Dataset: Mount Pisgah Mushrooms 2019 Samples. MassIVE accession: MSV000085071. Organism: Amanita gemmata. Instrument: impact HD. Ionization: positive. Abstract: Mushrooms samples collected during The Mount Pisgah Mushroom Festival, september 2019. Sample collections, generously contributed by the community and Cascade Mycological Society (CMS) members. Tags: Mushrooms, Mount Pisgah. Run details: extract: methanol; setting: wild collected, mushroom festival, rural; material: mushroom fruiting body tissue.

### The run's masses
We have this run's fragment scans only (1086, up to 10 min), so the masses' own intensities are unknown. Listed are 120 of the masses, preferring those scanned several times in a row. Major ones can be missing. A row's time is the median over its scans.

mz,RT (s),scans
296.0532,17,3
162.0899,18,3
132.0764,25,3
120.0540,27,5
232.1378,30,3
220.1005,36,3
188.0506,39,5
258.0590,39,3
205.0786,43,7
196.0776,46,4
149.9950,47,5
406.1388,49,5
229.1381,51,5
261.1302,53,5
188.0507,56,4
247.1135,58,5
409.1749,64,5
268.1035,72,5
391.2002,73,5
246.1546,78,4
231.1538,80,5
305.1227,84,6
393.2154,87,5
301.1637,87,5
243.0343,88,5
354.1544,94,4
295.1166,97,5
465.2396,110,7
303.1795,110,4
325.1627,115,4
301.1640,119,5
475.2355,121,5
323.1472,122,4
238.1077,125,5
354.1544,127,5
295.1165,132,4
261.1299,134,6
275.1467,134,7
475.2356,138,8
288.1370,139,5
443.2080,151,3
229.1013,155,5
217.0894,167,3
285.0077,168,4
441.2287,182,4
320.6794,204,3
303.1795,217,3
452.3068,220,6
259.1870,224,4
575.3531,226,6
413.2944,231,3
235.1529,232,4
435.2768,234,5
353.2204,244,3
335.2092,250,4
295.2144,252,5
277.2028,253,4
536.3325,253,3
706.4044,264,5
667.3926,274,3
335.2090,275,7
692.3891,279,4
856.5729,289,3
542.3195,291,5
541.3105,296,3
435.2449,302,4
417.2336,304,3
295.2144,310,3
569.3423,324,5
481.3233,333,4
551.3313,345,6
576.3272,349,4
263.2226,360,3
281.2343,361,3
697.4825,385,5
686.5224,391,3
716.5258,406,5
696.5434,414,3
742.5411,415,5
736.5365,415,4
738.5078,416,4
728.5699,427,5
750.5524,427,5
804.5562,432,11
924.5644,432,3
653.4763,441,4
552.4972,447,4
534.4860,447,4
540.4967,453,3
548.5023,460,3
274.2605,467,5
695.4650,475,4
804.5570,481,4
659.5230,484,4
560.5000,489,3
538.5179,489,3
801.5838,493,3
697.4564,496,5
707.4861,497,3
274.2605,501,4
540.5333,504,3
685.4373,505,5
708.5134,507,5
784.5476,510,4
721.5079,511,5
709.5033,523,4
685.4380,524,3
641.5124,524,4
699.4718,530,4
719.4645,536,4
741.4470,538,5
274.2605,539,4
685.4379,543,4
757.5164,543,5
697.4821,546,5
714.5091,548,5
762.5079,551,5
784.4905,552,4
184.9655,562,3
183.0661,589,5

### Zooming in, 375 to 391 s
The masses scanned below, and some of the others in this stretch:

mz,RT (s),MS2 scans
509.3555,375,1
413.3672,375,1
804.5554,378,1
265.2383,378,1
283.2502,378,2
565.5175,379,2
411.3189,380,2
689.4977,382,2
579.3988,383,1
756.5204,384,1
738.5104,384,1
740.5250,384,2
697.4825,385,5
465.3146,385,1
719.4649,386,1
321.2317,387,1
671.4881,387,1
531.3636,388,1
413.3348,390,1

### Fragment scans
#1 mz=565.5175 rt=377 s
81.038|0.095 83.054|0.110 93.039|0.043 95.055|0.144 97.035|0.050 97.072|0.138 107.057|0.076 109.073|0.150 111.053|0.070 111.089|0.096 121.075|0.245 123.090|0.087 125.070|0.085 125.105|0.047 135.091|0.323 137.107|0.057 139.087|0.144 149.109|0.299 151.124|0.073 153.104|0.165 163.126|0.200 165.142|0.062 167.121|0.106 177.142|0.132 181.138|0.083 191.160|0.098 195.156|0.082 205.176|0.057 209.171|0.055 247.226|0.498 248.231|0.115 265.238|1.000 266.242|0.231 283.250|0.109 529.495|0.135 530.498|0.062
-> Losses from the precursor: 2 H2O to 529.495. Fragments with one fitting formula: 139.087 C7H11N2O+, 137.107 C8H13N2+, 135.091 C8H11N2+.

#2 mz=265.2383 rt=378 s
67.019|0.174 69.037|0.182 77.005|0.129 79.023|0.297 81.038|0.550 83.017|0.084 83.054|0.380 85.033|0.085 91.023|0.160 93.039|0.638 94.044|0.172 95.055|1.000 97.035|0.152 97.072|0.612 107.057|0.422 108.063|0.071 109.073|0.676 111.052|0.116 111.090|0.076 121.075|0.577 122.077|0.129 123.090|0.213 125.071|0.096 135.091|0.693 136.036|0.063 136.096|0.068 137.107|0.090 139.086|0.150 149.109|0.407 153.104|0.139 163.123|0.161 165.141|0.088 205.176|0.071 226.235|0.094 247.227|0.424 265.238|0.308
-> Losses from the precursor: H2O to 247.227. Fragments with one fitting formula: 163.123 C10H15N2+, 137.107 C8H13N2+, 135.091 C8H11N2+.

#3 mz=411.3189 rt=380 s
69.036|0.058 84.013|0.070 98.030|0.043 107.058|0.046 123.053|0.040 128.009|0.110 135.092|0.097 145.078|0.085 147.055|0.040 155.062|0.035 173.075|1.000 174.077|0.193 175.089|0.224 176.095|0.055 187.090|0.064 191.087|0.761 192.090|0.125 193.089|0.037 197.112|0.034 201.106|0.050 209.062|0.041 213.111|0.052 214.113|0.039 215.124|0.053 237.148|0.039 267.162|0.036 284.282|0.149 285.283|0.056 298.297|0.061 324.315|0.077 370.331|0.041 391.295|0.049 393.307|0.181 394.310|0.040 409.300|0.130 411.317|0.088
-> Losses from the precursor: H2O to 393.307. Fragments with one fitting formula: 135.092 C8H11N2+.

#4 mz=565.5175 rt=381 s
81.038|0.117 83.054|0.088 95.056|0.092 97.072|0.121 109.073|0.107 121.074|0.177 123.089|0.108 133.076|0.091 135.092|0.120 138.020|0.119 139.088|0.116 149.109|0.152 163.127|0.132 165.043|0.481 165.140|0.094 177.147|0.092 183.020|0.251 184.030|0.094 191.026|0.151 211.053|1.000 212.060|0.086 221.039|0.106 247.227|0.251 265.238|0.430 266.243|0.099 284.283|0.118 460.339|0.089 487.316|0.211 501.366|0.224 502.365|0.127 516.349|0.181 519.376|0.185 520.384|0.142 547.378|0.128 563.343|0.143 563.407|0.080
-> Fragments with one fitting formula: 135.092 C8H11N2+, 133.076 C8H9N2+.

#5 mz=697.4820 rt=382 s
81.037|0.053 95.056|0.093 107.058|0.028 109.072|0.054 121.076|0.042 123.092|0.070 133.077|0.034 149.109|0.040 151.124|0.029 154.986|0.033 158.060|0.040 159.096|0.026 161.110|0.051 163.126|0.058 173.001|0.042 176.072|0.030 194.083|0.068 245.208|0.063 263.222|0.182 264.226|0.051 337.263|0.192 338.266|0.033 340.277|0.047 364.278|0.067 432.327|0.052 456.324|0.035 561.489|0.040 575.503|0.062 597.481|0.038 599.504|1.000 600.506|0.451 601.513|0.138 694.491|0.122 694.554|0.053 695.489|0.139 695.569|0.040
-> Ion C39H70O8P+, likely [M+H]+ of C39H69O8P; structure open. Estimated probability 0.91. Class: Glycerophospholipids.
Peak assignments: 173.001: C6H6O4P+ | 263.222: C14H31O4+ | 575.503: C37H67O4+ | 599.504: C39H67O4+ loss of H3PO4

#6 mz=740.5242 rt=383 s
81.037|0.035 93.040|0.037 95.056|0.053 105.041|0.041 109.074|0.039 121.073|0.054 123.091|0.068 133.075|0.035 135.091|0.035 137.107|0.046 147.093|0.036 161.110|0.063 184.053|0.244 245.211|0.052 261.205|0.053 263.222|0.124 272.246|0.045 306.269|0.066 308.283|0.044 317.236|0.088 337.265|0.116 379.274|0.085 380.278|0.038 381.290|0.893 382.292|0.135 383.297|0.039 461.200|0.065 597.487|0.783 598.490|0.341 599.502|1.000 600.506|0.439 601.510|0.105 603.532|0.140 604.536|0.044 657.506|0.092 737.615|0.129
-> Fragments are those of a phosphatidylethanolamine. Mass fits PE 36:4, C41H74NO8P, as [M+H]+. Sum composition; the individual chains are not resolved.
Peak assignments: 245.211: C14H29O3+ | 261.205: C14H29O4+ | 263.222: C14H31O4+ | 599.502: C39H67O4+ | 603.532: C39H71O4+

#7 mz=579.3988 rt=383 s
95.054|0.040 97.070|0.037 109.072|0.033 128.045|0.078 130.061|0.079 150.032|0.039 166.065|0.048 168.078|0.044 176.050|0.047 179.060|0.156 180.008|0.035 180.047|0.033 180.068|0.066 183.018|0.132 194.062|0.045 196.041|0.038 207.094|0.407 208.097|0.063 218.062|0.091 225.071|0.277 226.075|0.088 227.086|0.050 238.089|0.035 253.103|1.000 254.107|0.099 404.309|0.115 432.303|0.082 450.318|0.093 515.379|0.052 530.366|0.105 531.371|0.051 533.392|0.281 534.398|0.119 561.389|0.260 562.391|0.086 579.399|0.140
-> Losses from the precursor: H2O to 561.389, CH2O2 to 533.392.

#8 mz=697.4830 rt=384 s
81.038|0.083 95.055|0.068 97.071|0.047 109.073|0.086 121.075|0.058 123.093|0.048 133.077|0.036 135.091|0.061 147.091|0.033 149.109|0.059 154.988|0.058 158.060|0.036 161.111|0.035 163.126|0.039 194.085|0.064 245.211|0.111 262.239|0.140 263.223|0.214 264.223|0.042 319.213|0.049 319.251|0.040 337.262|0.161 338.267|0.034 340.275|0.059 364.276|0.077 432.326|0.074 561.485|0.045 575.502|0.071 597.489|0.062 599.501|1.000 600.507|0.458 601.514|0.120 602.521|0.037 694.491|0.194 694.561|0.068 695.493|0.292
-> Ion C39H70O8P+, likely [M+H]+ of C39H69O8P; structure open.

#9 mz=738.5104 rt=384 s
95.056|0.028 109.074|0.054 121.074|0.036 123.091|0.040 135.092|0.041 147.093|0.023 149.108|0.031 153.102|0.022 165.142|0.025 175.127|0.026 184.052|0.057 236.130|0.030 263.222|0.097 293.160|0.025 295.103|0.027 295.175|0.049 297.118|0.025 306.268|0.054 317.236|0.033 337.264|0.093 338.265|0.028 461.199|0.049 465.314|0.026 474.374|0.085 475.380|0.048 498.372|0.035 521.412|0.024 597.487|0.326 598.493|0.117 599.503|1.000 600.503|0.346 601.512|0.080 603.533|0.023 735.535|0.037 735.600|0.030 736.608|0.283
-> [M+H]+ of PE 36:5, C41H72NO8P (rule-based lipid annotation).
Peak assignments: 263.222: C14H31O4+ | 475.380: C30H51O4+ | 597.487: C39H65O4+ | 599.503: C39H67O4+

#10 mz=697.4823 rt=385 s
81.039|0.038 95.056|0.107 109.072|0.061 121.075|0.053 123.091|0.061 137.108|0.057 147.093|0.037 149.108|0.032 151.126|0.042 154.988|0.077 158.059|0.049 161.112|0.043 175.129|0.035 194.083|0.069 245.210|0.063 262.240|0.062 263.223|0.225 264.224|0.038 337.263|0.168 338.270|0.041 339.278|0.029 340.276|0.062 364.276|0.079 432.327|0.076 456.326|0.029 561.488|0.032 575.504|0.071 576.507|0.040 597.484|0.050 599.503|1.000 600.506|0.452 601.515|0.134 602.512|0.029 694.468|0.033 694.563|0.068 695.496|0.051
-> Ion C39H70O8P+, likely [M+H]+ of C39H69O8P; structure open. Estimated probability 0.92. Class: Glycerophospholipids.
Peak assignments: 245.210: C14H29O3+ | 263.223: C14H31O4+ | 575.504: C37H67O4+ | 599.503: C39H67O4+ loss of H3PO4

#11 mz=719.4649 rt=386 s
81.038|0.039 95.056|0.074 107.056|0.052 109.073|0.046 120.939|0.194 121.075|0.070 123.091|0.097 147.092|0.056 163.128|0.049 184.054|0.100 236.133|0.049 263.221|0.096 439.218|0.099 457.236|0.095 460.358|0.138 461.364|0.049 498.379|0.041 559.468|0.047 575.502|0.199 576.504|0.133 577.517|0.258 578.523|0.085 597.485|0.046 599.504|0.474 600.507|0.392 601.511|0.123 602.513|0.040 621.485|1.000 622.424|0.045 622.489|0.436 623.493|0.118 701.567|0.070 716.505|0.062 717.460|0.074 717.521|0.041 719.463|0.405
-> Comes out with scan 5, and the two masses fit one molecule, C39H69O8P, as [M+H]+ there and [M+Na]+ here. That would make the ion C39H69NaO8P+.
Peak assignments: 263.221: C14H31O4+ | 457.236: C23H38O7P+ | 559.468: C34H64NaO4+ | 577.517: C37H69O4+ | 597.485: C37H66NaO4+ | 599.504: C37H68NaO4+ | 621.485: C39H66NaO4+ loss of H3PO4 | 719.463: C39H69NaO8P+ (precursor)

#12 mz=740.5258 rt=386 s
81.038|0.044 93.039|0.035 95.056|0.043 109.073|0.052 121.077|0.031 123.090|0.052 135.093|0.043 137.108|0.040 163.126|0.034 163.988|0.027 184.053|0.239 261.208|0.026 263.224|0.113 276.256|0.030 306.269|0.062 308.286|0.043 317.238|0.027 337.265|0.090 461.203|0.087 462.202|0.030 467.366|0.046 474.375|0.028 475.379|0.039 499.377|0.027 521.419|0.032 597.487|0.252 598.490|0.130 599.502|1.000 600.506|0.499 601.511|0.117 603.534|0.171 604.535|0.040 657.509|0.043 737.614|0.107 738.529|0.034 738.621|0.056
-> phosphatidylethanolamine; PE 36:4; C41H74NO8P; [M+H]+. Sum composition; the individual chains are not resolved.
Peak assignments: 263.224: C17H29NO+• | 467.366: C28H52O3P+ | 599.502: C39H67O4+ | 603.534: C39H71O4+

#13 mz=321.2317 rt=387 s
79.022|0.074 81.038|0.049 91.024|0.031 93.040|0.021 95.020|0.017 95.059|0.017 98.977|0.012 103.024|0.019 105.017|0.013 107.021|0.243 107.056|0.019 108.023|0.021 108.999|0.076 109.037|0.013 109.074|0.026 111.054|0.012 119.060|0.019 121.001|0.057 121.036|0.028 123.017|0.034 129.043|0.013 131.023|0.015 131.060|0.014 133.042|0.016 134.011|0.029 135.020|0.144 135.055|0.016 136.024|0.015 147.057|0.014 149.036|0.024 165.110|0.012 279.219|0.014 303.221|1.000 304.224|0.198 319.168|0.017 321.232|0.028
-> Losses from the precursor: H2O to 303.221. Candidate ion formulas, none certain: C15H34N2O3P+, score 0.20; C14H33N4O2S+, score 0.19.

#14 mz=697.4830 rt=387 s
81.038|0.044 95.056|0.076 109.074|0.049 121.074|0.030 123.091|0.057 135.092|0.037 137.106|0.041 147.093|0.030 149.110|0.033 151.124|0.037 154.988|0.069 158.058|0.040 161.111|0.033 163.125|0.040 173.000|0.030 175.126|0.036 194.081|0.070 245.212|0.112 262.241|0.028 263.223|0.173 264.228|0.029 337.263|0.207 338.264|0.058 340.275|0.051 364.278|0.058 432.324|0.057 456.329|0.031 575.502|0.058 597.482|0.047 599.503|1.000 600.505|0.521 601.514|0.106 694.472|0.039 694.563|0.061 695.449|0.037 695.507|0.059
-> Ion C39H70O8P+, likely [M+H]+ of C39H69O8P; structure open. Estimated probability 0.92. Class: Glycerophospholipids.
Peak assignments: 245.212: C14H29O3+ | 575.502: C37H67O4+ | 599.503: C39H67O4+ loss of H3PO4

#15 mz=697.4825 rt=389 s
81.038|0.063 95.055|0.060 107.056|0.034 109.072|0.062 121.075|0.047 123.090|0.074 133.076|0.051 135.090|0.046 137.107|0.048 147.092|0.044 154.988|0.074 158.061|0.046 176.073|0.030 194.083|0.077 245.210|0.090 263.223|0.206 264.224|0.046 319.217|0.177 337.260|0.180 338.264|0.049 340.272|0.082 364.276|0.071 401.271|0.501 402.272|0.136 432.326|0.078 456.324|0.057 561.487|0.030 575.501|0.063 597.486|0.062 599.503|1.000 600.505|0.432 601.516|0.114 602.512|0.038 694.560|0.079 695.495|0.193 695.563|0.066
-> Ion C39H70O8P+, likely [M+H]+ of C39H69O8P; structure open.

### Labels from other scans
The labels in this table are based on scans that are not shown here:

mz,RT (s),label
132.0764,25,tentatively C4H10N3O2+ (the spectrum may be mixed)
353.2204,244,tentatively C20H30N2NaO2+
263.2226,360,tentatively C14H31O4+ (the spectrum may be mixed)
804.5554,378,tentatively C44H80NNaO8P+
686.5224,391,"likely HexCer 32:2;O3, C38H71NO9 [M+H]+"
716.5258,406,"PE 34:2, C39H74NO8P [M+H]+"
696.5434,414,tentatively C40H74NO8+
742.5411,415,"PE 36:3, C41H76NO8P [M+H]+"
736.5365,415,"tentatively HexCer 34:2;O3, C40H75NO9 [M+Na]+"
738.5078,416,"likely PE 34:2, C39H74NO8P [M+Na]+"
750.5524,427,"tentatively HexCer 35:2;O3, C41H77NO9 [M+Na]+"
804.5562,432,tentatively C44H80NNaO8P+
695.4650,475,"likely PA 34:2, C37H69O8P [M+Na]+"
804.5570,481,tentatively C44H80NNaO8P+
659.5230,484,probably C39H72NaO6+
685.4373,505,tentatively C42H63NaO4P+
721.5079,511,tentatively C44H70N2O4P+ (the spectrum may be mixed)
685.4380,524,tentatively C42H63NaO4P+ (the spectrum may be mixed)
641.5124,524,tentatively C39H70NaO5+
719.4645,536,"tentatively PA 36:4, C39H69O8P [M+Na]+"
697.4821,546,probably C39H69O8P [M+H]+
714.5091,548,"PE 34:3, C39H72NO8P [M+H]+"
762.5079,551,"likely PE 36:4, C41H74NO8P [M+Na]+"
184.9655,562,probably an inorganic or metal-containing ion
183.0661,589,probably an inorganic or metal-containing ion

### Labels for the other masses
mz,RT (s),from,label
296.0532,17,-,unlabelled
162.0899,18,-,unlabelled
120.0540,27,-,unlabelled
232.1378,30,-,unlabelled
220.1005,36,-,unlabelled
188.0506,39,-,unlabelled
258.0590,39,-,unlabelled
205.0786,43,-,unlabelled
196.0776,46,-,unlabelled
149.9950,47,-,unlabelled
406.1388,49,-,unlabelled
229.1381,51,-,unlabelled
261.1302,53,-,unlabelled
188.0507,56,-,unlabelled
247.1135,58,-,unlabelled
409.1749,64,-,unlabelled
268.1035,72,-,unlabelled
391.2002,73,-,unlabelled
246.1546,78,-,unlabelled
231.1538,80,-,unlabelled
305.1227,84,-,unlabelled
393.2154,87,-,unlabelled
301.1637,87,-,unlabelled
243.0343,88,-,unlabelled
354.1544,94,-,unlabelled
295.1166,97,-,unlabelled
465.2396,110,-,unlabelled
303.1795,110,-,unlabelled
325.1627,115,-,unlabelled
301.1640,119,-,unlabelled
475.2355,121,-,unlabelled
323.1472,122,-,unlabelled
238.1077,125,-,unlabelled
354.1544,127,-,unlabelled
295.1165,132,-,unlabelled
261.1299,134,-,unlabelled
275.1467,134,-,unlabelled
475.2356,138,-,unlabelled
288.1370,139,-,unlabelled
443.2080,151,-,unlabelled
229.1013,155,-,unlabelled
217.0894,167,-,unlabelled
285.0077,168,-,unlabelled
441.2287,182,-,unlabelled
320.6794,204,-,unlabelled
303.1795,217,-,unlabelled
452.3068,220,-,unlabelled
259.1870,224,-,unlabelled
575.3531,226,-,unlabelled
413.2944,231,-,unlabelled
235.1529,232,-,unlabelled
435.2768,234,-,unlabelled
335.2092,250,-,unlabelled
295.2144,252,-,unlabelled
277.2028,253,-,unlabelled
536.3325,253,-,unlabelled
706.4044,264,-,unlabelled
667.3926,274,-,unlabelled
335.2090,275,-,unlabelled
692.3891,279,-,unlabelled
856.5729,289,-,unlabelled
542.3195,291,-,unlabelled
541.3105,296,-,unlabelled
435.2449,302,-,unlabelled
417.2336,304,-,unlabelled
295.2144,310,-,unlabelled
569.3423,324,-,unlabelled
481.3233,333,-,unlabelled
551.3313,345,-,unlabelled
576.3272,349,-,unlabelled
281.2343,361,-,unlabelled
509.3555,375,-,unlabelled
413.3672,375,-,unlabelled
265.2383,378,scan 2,unlabelled
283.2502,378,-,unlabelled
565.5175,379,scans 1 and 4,unlabelled
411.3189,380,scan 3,unlabelled
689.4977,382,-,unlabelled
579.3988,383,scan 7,unlabelled
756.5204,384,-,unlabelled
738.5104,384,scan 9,"PE 36:5, C41H72NO8P [M+H]+"
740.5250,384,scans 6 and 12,"PE 36:4, C41H74NO8P [M+H]+"
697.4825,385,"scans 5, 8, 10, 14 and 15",probably C39H69O8P [M+H]+
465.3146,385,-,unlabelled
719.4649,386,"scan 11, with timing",probably [M+Na]+ of the molecule that gives 697.4825 (C39H69O8P)
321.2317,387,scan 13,unlabelled
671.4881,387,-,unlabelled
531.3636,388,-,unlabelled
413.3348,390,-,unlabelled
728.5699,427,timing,probably [M+H]+ of the molecule that gives 750.5524 (tentatively HexCer 35:2;O3)
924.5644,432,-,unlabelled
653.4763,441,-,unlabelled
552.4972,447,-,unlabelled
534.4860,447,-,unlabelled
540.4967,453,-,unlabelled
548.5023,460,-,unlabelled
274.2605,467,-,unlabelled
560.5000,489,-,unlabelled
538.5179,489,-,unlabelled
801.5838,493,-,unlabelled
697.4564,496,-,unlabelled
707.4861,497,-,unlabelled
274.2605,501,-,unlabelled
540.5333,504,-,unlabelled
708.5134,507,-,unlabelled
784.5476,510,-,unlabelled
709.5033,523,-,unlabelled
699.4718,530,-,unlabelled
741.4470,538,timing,probably [M+2Na-H]+ of the molecule that gives 719.4645 (tentatively PA 36:4)
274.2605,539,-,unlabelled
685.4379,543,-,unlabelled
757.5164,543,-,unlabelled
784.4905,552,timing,probably [M+2Na-H]+ of the molecule that gives 762.5079 (likely PE 36:4)

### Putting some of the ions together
- At 385 s, 2 masses probably come from one molecule, C39H69O8P: 697.4825 [M+H]+ and 719.4649 [M+Na]+.
- At 427 s, 2 masses probably come from one molecule, tentatively HexCer 35:2;O3 (C41H77NO9): 750.5524 [M+Na]+ and 728.5699 [M+H]+.
- At 536 s, 2 masses probably come from one molecule, tentatively PA 36:4 (C39H69O8P): 719.4645 [M+Na]+ and 741.4470 [M+2Na-H]+.
- At 551 s, 2 masses probably come from one molecule, likely PE 36:4 (C41H74NO8P): 762.5079 [M+Na]+ and 784.4905 [M+2Na-H]+.